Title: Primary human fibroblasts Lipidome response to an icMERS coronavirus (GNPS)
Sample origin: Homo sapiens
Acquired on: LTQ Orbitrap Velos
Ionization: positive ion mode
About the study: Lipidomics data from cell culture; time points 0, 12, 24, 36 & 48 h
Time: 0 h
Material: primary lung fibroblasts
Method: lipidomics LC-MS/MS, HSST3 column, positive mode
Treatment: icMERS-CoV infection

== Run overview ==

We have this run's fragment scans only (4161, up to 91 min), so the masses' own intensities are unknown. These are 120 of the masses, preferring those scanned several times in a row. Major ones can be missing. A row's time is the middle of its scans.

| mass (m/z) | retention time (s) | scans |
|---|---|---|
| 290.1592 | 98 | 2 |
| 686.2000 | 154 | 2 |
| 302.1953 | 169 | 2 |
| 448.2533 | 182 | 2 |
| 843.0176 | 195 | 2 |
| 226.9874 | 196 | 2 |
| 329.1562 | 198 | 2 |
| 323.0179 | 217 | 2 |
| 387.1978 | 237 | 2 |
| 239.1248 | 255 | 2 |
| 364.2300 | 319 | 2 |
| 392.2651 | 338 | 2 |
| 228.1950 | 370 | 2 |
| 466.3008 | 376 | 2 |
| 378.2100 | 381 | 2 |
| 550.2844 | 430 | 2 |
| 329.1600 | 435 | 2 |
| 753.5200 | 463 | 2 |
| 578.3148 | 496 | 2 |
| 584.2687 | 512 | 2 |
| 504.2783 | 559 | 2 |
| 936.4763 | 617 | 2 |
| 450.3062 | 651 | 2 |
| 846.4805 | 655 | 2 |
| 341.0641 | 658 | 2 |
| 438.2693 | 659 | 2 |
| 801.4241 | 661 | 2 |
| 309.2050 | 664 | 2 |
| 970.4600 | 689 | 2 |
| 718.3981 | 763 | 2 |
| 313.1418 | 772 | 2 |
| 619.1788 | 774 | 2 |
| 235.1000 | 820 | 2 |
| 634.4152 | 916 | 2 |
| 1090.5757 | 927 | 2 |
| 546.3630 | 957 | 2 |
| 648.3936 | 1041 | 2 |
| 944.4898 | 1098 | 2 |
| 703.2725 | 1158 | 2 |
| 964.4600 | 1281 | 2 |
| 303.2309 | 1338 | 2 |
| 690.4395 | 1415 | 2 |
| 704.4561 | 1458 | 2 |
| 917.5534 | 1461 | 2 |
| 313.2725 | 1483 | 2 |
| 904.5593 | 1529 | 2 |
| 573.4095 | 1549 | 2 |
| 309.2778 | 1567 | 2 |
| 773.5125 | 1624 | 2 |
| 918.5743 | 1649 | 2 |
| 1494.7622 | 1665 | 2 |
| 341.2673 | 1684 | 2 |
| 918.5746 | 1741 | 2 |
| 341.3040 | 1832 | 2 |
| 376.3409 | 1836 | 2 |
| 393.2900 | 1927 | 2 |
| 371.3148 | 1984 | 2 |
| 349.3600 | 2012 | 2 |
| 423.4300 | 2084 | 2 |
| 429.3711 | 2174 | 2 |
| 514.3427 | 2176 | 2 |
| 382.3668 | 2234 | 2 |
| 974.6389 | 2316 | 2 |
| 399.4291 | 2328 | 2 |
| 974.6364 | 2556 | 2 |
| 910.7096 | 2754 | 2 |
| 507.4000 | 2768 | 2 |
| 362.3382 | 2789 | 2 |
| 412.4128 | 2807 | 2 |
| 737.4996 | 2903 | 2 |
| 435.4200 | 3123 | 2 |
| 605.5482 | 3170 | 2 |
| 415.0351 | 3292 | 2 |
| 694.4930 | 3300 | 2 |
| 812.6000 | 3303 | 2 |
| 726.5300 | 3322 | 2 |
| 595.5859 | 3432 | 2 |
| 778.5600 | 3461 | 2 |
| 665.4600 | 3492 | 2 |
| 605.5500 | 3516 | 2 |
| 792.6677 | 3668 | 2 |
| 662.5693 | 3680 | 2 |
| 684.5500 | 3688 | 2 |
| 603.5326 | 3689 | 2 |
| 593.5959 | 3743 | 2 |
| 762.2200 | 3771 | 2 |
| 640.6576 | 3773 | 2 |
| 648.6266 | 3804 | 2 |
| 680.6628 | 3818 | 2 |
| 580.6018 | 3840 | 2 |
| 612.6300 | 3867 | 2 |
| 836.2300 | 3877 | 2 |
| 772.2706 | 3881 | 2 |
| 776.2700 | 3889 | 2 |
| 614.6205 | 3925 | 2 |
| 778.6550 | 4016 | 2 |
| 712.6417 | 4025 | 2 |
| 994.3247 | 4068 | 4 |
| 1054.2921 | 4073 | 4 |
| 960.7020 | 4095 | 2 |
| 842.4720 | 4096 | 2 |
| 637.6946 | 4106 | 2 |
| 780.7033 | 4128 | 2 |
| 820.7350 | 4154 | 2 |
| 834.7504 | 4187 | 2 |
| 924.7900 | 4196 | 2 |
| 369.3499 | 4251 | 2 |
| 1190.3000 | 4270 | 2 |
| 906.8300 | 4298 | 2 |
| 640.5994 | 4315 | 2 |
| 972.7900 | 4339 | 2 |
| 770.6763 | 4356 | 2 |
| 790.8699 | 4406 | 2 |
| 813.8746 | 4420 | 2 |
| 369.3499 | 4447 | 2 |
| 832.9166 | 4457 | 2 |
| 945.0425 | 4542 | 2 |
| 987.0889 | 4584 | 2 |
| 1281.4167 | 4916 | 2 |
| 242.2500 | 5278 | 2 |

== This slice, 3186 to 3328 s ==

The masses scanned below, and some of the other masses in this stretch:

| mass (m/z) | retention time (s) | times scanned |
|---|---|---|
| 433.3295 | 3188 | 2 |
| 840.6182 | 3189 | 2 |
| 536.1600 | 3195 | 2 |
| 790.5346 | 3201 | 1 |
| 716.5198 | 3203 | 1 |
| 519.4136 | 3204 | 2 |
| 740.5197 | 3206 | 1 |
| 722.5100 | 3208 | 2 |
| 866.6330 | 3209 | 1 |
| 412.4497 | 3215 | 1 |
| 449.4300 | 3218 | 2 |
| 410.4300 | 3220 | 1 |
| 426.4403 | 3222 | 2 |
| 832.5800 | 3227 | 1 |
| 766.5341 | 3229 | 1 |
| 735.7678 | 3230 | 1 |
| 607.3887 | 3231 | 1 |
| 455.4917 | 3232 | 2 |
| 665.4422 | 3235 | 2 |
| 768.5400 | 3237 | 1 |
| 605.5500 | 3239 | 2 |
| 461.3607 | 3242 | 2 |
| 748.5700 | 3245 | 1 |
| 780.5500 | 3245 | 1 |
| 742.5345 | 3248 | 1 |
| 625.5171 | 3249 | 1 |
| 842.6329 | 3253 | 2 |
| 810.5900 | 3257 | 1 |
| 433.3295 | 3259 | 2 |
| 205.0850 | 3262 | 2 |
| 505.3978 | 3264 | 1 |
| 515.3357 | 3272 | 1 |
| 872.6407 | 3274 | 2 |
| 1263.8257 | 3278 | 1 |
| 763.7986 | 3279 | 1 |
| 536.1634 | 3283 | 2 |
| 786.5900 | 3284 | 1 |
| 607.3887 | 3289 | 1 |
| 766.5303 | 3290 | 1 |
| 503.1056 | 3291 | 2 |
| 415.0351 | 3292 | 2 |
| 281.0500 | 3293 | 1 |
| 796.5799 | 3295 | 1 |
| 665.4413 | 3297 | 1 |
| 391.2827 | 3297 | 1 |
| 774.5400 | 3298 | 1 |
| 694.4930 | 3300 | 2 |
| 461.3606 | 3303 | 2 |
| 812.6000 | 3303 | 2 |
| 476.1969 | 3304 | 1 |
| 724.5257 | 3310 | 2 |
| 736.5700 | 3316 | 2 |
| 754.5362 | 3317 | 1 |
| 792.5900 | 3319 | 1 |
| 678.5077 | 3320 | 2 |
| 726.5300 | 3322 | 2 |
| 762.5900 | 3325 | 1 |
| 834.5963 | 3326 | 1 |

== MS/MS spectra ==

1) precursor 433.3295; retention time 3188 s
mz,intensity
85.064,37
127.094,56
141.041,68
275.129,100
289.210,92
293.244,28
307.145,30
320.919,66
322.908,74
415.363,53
Ion formula probably C27H45O4+. Much of the strong signal is not assigned to this ion.

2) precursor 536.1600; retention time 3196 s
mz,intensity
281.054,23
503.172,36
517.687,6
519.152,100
Likely siloxane background ion. This scan alone may not settle the call.

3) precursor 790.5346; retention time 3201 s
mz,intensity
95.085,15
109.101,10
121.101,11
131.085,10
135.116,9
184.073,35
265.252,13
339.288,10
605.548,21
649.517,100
The ion is C45H77NO8P+. Likely class: Glycerophospholipids.
Peaks:
  649.517 C43H69O4+
  605.548 C39H73O4+
  339.288 C21H39O3+
  265.252 C18H33O+
  184.073 C5H15NO4P+
  135.116 C10H15+
  131.085 C10H11+
  121.101 C9H13+
  109.101 C8H13+
  95.085 C7H11+

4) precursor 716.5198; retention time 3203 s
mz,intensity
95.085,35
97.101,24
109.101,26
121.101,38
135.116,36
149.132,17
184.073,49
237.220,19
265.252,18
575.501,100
The ion is C39H75NO8P+. Likely class: Glycerophospholipids.
Peaks:
  575.501 C37H67O4+
  265.252 C18H33O+
  237.220 C16H29O+
  184.073 C5H15NO4P+
  149.132 C11H17+
  135.116 C10H15+
  121.101 C9H13+
  109.101 C8H13+
  97.101 C7H13+
  95.085 C7H11+

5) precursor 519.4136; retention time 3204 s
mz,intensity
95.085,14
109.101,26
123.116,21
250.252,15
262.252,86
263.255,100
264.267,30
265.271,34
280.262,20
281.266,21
Low-mass fragments fit 123.116 C9H15+, 109.101 C8H13+, 95.085 C7H11+.

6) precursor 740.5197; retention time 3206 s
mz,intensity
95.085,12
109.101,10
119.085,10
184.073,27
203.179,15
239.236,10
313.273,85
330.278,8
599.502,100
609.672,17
The ion is C41H75NO8P+. Likely class: Glycerophospholipids.
Peaks:
  599.502 C39H67O4+
  330.278 C22H36NO+
  313.273 C19H37O3+
  239.236 C16H31O+
  203.179 C15H23+
  184.073 C5H15NO4P+
  119.085 C9H11+
  109.101 C8H13+
  95.085 C7H11+

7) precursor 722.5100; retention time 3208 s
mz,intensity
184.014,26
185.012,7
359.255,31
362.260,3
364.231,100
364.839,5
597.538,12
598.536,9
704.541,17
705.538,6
The ion is C41H73NO7P+. Likely class: Glycerophospholipids. This scan alone may not settle the call.
Peaks:
  184.014 C7H7NO3P+

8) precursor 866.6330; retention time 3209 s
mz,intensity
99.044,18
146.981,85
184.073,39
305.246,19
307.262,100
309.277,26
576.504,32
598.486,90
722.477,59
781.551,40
Low-mass fragments fit 99.044 C5H7O2+.

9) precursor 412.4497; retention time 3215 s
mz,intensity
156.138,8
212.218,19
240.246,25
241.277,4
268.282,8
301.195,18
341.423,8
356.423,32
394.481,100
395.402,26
Ion formula probably C27H58NO+. This scan alone may not settle the call. Much of the strong signal is not assigned to this ion.

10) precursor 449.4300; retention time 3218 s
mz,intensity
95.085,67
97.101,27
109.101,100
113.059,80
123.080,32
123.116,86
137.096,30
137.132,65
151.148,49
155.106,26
Low-mass fragments fit 151.148 C11H19+, 137.132 C10H17+, 123.116 C9H15+, 109.101 C8H13+, 97.101 C7H13+, 95.085 C7H11+.

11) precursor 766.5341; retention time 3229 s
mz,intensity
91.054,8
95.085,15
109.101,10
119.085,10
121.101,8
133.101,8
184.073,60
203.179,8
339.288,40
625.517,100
The ion is C43H77NO8P+. Likely class: Glycerophospholipids.
Peaks:
  625.517 C41H69O4+
  339.288 C21H39O3+
  203.179 C15H23+
  184.073 C5H15NO4P+
  133.101 C10H13+
  121.101 C9H13+
  119.085 C9H11+
  109.101 C8H13+
  95.085 C7H11+
  91.054 C7H7+

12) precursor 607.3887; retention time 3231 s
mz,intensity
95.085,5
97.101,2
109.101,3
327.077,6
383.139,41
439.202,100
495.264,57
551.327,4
Likely formula C38H55O4P ([M+H]+, ion C38H56O4P+).
Peaks:
  495.264 C30H40O4P+
  439.202 C26H32O4P+
  383.139 C22H24O4P+
  327.077 C18H16O4P+
  95.085 C7H11+
Ranked candidates for C38H55O4P [M+H]+:
  CC(C)(C)c1ccc(OP(=O)(Oc2ccc(C(C)(C)C)cc2C(C)(C)C)Oc2ccc(C(C)(C)C)cc2C(C)(C)C)cc1 (in silico), p=0.16
  (2-tert-butylphenyl) bis(2,4-ditert-butylphenyl) phosphate, CC(C)(C)c1ccc(OP(=O)(Oc2ccccc2C(C)(C)C)Oc2ccc(C(C)(C)C)cc2C(C)(C)C)c(C(C)(C)C)c1, p=0.04
  something else, p=0.80

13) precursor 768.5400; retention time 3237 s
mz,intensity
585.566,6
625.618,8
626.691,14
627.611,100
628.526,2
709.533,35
Ion formula probably C43H77NO8P+. What was isolated is the M+2 isotope of that ion.

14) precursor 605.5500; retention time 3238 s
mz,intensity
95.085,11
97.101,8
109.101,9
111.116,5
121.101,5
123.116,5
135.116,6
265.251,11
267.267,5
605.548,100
The ion is C39H73O4+. Likely class: Glycerolipids.
Peaks:
  605.548 precursor
  267.267 C18H35O+
  265.251 C18H33O+
  135.116 C10H15+
  123.116 C9H15+
  121.101 C9H13+
  111.116 C8H15+
  109.101 C8H13+
  97.101 C7H13+
  95.085 C7H11+

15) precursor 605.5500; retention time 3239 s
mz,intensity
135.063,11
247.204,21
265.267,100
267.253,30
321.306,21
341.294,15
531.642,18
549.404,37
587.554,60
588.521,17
Ion formula probably C39H73O4+. This scan alone may not settle the call.

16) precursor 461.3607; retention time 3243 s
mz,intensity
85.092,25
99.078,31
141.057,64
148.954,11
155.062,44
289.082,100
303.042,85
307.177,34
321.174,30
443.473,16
The ion is C29H49O4+. This scan alone may not settle the call. Much of the strong signal is not assigned to this ion.

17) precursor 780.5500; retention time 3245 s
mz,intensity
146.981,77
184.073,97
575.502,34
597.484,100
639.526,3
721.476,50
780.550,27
The ion is C42H80NNaO8P+. Likely class: Glycerophospholipids.
Peaks:
  780.550 precursor
  721.476 C39H71NaO8P+ (loss of C3H9N)
  146.981 C2H5NaO4P+

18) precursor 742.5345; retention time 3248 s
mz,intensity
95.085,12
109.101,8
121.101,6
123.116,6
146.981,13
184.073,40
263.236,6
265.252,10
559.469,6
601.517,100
The ion is C41H77NO8P+. Likely class: Glycerophospholipids.
Peaks:
  601.517 C39H69O4+
  559.469 C36H63O4+
  265.252 C18H33O+
  263.236 C18H31O+
  184.073 C5H15NO4P+
  123.116 C9H15+
  121.101 C9H13+
  109.101 C8H13+
  95.085 C7H11+

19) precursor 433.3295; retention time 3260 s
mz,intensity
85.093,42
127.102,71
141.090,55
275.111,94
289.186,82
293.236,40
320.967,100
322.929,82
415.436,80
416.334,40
Ion formula probably C27H45O4+. Much of the strong signal is not assigned to this ion.

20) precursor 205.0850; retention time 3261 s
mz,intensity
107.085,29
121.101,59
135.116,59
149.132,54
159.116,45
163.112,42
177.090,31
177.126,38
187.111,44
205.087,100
Ion formula probably C12H13O3+. This spectrum alone may not be enough to confirm it.

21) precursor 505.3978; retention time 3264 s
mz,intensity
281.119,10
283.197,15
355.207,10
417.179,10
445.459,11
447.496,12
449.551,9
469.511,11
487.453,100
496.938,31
Ion formula probably C30H53N2O4+. This scan alone may not settle the call. Much of the strong signal is not assigned to this ion.

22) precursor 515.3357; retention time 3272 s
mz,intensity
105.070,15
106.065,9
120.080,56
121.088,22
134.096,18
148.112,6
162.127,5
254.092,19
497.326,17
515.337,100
Tentatively CCCCCCCCCCCCc1ccc(NN=c2c(=O)ccc(=NNc3ccc(C)cc3C)c2=O)cc1 or a related isomer (C32H42N4O2, [M+H]+).
Peaks:
  515.337 precursor
  497.326 C32H41N4O+ (loss of H2O)
  254.092 C14H12N3O2+
  162.127 C11H16N+
  148.112 C10H14N+
  134.096 C9H12N+
  121.088 C8H11N+•
  120.080 C8H10N+
  106.065 C7H8N+
  105.070 C8H9+

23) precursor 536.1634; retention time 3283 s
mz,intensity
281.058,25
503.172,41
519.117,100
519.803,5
Likely siloxane background ion. This scan alone may not settle the call.

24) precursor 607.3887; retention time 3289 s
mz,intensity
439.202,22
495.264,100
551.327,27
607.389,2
Likely formula C38H55O4P ([M+H]+, ion C38H56O4P+). Likely class: Organic phosphoric acids and derivatives.
Peaks:
  607.389 precursor
  551.327 C34H48O4P+ (loss of C4H8)
  495.264 C30H40O4P+
  439.202 C26H32O4P+
Ranked candidates for C38H55O4P [M+H]+:
  CC(C)(C)c1ccc(OP(=O)(Oc2ccc(C(C)(C)C)cc2C(C)(C)C)Oc2ccc(C(C)(C)C)cc2C(C)(C)C)cc1 (in silico), p=0.16
  (2-tert-butylphenyl) bis(2,4-ditert-butylphenyl) phosphate, CC(C)(C)c1ccc(OP(=O)(Oc2ccccc2C(C)(C)C)Oc2ccc(C(C)(C)C)cc2C(C)(C)C)c(C(C)(C)C)c1, p=0.04
  something else, p=0.80

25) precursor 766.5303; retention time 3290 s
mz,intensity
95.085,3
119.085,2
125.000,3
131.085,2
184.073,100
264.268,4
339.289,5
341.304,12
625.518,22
The ion is C43H77NO8P+. Likely class: Glycerophospholipids.
Peaks:
  625.518 C41H69O4+
  341.304 C21H41O3+
  339.289 C21H39O3+
  264.268 C18H34N+
  184.073 C5H15NO4P+

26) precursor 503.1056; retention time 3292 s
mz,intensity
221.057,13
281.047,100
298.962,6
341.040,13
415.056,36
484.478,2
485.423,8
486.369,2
Likely siloxane background ion. This scan alone may not settle the call.

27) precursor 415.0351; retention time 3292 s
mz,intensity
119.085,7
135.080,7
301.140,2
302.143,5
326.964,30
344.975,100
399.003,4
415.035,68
Likely inorganic or metal-containing ion.

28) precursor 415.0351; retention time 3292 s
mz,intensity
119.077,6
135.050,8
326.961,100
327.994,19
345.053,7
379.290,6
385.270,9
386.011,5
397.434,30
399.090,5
Likely inorganic or metal-containing ion. This scan alone may not settle the call.

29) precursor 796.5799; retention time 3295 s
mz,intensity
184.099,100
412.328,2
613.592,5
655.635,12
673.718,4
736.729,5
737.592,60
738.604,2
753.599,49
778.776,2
Ion formula probably C45H83NO8P+. This scan alone may not settle the call. Much of the strong signal is not assigned to this ion.

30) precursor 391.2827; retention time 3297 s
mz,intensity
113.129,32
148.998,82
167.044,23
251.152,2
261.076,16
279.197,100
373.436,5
Ion formula probably C24H39O4+. Much of the strong signal is not assigned to this ion.

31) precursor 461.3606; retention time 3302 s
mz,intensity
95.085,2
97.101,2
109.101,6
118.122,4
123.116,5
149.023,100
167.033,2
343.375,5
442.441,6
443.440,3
Likely formula C29H48O4 ([M+H]+, ion C29H49O4+). Likely class: Benzene and substituted derivatives.
Peaks:
  149.023 C8H5O3+
  123.116 C9H15+
  109.101 C8H13+
Ranked candidates for C29H48O4 [M+H]+:
  1-O-decyl 2-O-undecyl benzene-1,2-dicarboxylate, CCCCCCCCCCCOC(=O)c1ccccc1C(=O)OCCCCCCCCCC, p=0.25
  CCCCCCCCCCCCCCOC(=O)c1ccccc1C(=O)OC(C(C)C)C(C)C, p=0.04
  2-O-heptan-2-yl 1-O-tetradecyl benzene-1,2-dicarboxylate, CCCCCCCCCCCCCCOC(=O)c1ccccc1C(=O)OC(C)CCCCC, p=0.03
  1-O-decyl 2-O-(9-methyldecyl) benzene-1,2-dicarboxylate, CCCCCCCCCCOC(=O)c1ccccc1C(=O)OCCCCCCCCC(C)C, p=0.03
  something else, p=0.65

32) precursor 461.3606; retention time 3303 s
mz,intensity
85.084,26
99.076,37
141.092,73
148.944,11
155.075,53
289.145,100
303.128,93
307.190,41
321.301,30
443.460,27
The ion is C29H49O4+. This scan alone may not settle the call. Much of the strong signal is not assigned to this ion.

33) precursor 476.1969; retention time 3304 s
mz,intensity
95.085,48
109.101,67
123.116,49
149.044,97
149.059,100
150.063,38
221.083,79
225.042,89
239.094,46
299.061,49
Low-mass fragments fit 123.116 C9H15+, 109.101 C8H13+, 95.085 C7H11+.

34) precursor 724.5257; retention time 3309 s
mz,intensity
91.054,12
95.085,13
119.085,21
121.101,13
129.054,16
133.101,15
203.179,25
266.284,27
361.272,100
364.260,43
The ion is C41H75NO7P+. Likely class: Glycerophospholipids.
Peaks:
  364.260 C18H39NO4P+
  361.272 C23H37O3+
  266.284 C18H36N+
  203.179 C15H23+
  133.101 C10H13+
  129.054 C6H9O3+
  121.101 C9H13+
  119.085 C9H11+
  95.085 C7H11+
  91.054 C7H7+

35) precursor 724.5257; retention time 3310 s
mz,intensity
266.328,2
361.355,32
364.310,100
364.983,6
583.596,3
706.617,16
The ion is C41H75NO7P+. Likely class: Glycerophospholipids. This scan alone may not settle the call.

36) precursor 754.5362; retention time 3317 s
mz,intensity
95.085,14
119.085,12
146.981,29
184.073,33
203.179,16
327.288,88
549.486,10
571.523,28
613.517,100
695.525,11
The ion is C42H77NO8P+. Likely class: Glycerophospholipids.
Peaks:
  695.525 C40H74NO6P+•
  613.517 C40H69O4+
  549.486 C35H65O4+
  327.288 C20H39O3+
  203.179 C15H23+
  184.073 C5H15NO4P+
  119.085 C9H11+
  95.085 C7H11+

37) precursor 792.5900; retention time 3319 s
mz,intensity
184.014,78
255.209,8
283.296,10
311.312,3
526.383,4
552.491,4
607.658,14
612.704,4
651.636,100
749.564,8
Ion formula probably C46H83NO7P+. This scan alone may not settle the call.

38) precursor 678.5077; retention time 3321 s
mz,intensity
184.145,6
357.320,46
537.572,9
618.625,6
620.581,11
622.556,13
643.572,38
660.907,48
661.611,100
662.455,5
Likely inorganic or metal-containing ion.

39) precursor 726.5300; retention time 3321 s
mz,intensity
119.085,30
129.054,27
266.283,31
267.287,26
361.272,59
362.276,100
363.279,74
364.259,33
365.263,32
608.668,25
Low-mass fragments fit 119.085 C9H11+.

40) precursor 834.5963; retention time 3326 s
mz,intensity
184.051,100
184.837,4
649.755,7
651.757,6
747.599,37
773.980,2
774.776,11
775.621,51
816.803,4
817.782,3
A weak lead: PC 40:6, C48H84NO8P, [M+H]+.

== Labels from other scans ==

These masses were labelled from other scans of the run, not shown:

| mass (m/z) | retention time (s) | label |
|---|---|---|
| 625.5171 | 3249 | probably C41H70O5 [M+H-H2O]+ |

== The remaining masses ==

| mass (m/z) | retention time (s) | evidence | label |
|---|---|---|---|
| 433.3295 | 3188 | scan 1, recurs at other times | tentatively C27H45O4+ (the spectrum may be mixed) (perhaps background, or a peak's tail) |
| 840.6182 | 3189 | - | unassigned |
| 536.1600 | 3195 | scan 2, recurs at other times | probably a siloxane background ion (perhaps background, or a peak's tail) |
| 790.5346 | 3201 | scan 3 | C45H77NO8P+ |
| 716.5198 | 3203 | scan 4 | C39H75NO8P+ |
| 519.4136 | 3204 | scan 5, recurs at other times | unassigned (perhaps background, or a peak's tail) |
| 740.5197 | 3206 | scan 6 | C41H75NO8P+ |
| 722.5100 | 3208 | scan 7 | probably C41H73NO7P+ |
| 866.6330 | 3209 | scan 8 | unassigned |
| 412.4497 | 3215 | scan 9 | tentatively C27H58NO+ (the spectrum may be mixed) |
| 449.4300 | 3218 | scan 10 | unassigned |
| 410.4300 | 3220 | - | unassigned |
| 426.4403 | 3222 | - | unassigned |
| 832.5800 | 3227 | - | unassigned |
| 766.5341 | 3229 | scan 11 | C43H77NO8P+ |
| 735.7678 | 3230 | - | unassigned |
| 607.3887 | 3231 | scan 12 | probably C38H55O4P [M+H]+ |
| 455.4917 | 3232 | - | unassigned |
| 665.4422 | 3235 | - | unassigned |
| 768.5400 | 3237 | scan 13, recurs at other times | perhaps an isotope peak of C43H77NO8P+ (perhaps background, or a peak's tail) |
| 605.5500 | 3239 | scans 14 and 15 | C39H73O4+ |
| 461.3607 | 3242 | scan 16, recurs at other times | probably C29H49O4+ (the spectrum may be mixed) (perhaps background, or a peak's tail) |
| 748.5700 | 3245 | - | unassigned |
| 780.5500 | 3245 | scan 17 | C42H80NNaO8P+ |
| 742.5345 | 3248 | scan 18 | C41H77NO8P+ |
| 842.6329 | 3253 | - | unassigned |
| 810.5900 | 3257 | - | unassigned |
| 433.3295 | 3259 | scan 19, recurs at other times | tentatively C27H45O4+ (the spectrum may be mixed) (perhaps background, or a peak's tail) |
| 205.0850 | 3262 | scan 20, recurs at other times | tentatively C12H13O3+ (perhaps background, or a peak's tail) |
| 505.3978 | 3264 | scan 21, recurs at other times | tentatively C30H53N2O4+ (the spectrum may be mixed) (perhaps background, or a peak's tail) |
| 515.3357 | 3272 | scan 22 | tentatively CCCCCCCCCCCCc1ccc(NN=c2c(=O)ccc(=NNc3ccc(C)cc3C)c2=O)cc1 or an isomer, C32H42N4O2 [M+H]+, usually a lab contaminant |
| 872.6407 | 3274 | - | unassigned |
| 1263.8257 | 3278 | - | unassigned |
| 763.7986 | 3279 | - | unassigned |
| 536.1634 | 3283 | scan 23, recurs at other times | probably a siloxane background ion (perhaps background, or a peak's tail) |
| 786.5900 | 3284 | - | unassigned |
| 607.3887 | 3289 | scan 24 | probably C38H55O4P [M+H]+ |
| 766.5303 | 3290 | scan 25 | C43H77NO8P+ |
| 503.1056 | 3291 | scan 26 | probably a siloxane background ion |
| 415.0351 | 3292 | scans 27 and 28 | probably an inorganic or metal-containing ion |
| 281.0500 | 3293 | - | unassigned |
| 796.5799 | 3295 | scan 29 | tentatively C45H83NO8P+ (the spectrum may be mixed) |
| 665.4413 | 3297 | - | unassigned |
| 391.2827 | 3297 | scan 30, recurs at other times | tentatively C24H39O4+ (the spectrum may be mixed) (perhaps background, or a peak's tail) |
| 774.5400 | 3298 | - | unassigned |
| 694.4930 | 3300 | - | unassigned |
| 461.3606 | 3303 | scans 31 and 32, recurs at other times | probably C29H48O4 [M+H]+ (perhaps background, or a peak's tail) |
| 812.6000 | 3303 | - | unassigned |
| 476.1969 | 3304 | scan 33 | unassigned |
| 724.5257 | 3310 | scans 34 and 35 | C41H75NO7P+ |
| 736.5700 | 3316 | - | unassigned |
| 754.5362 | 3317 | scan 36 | C42H77NO8P+ |
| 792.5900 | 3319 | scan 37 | tentatively C46H83NO7P+ |
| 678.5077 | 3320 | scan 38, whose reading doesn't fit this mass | unassigned |
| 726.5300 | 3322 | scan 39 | unassigned |
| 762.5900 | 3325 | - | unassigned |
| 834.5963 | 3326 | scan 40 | tentatively PC 40:6, C48H84NO8P [M+H]+ |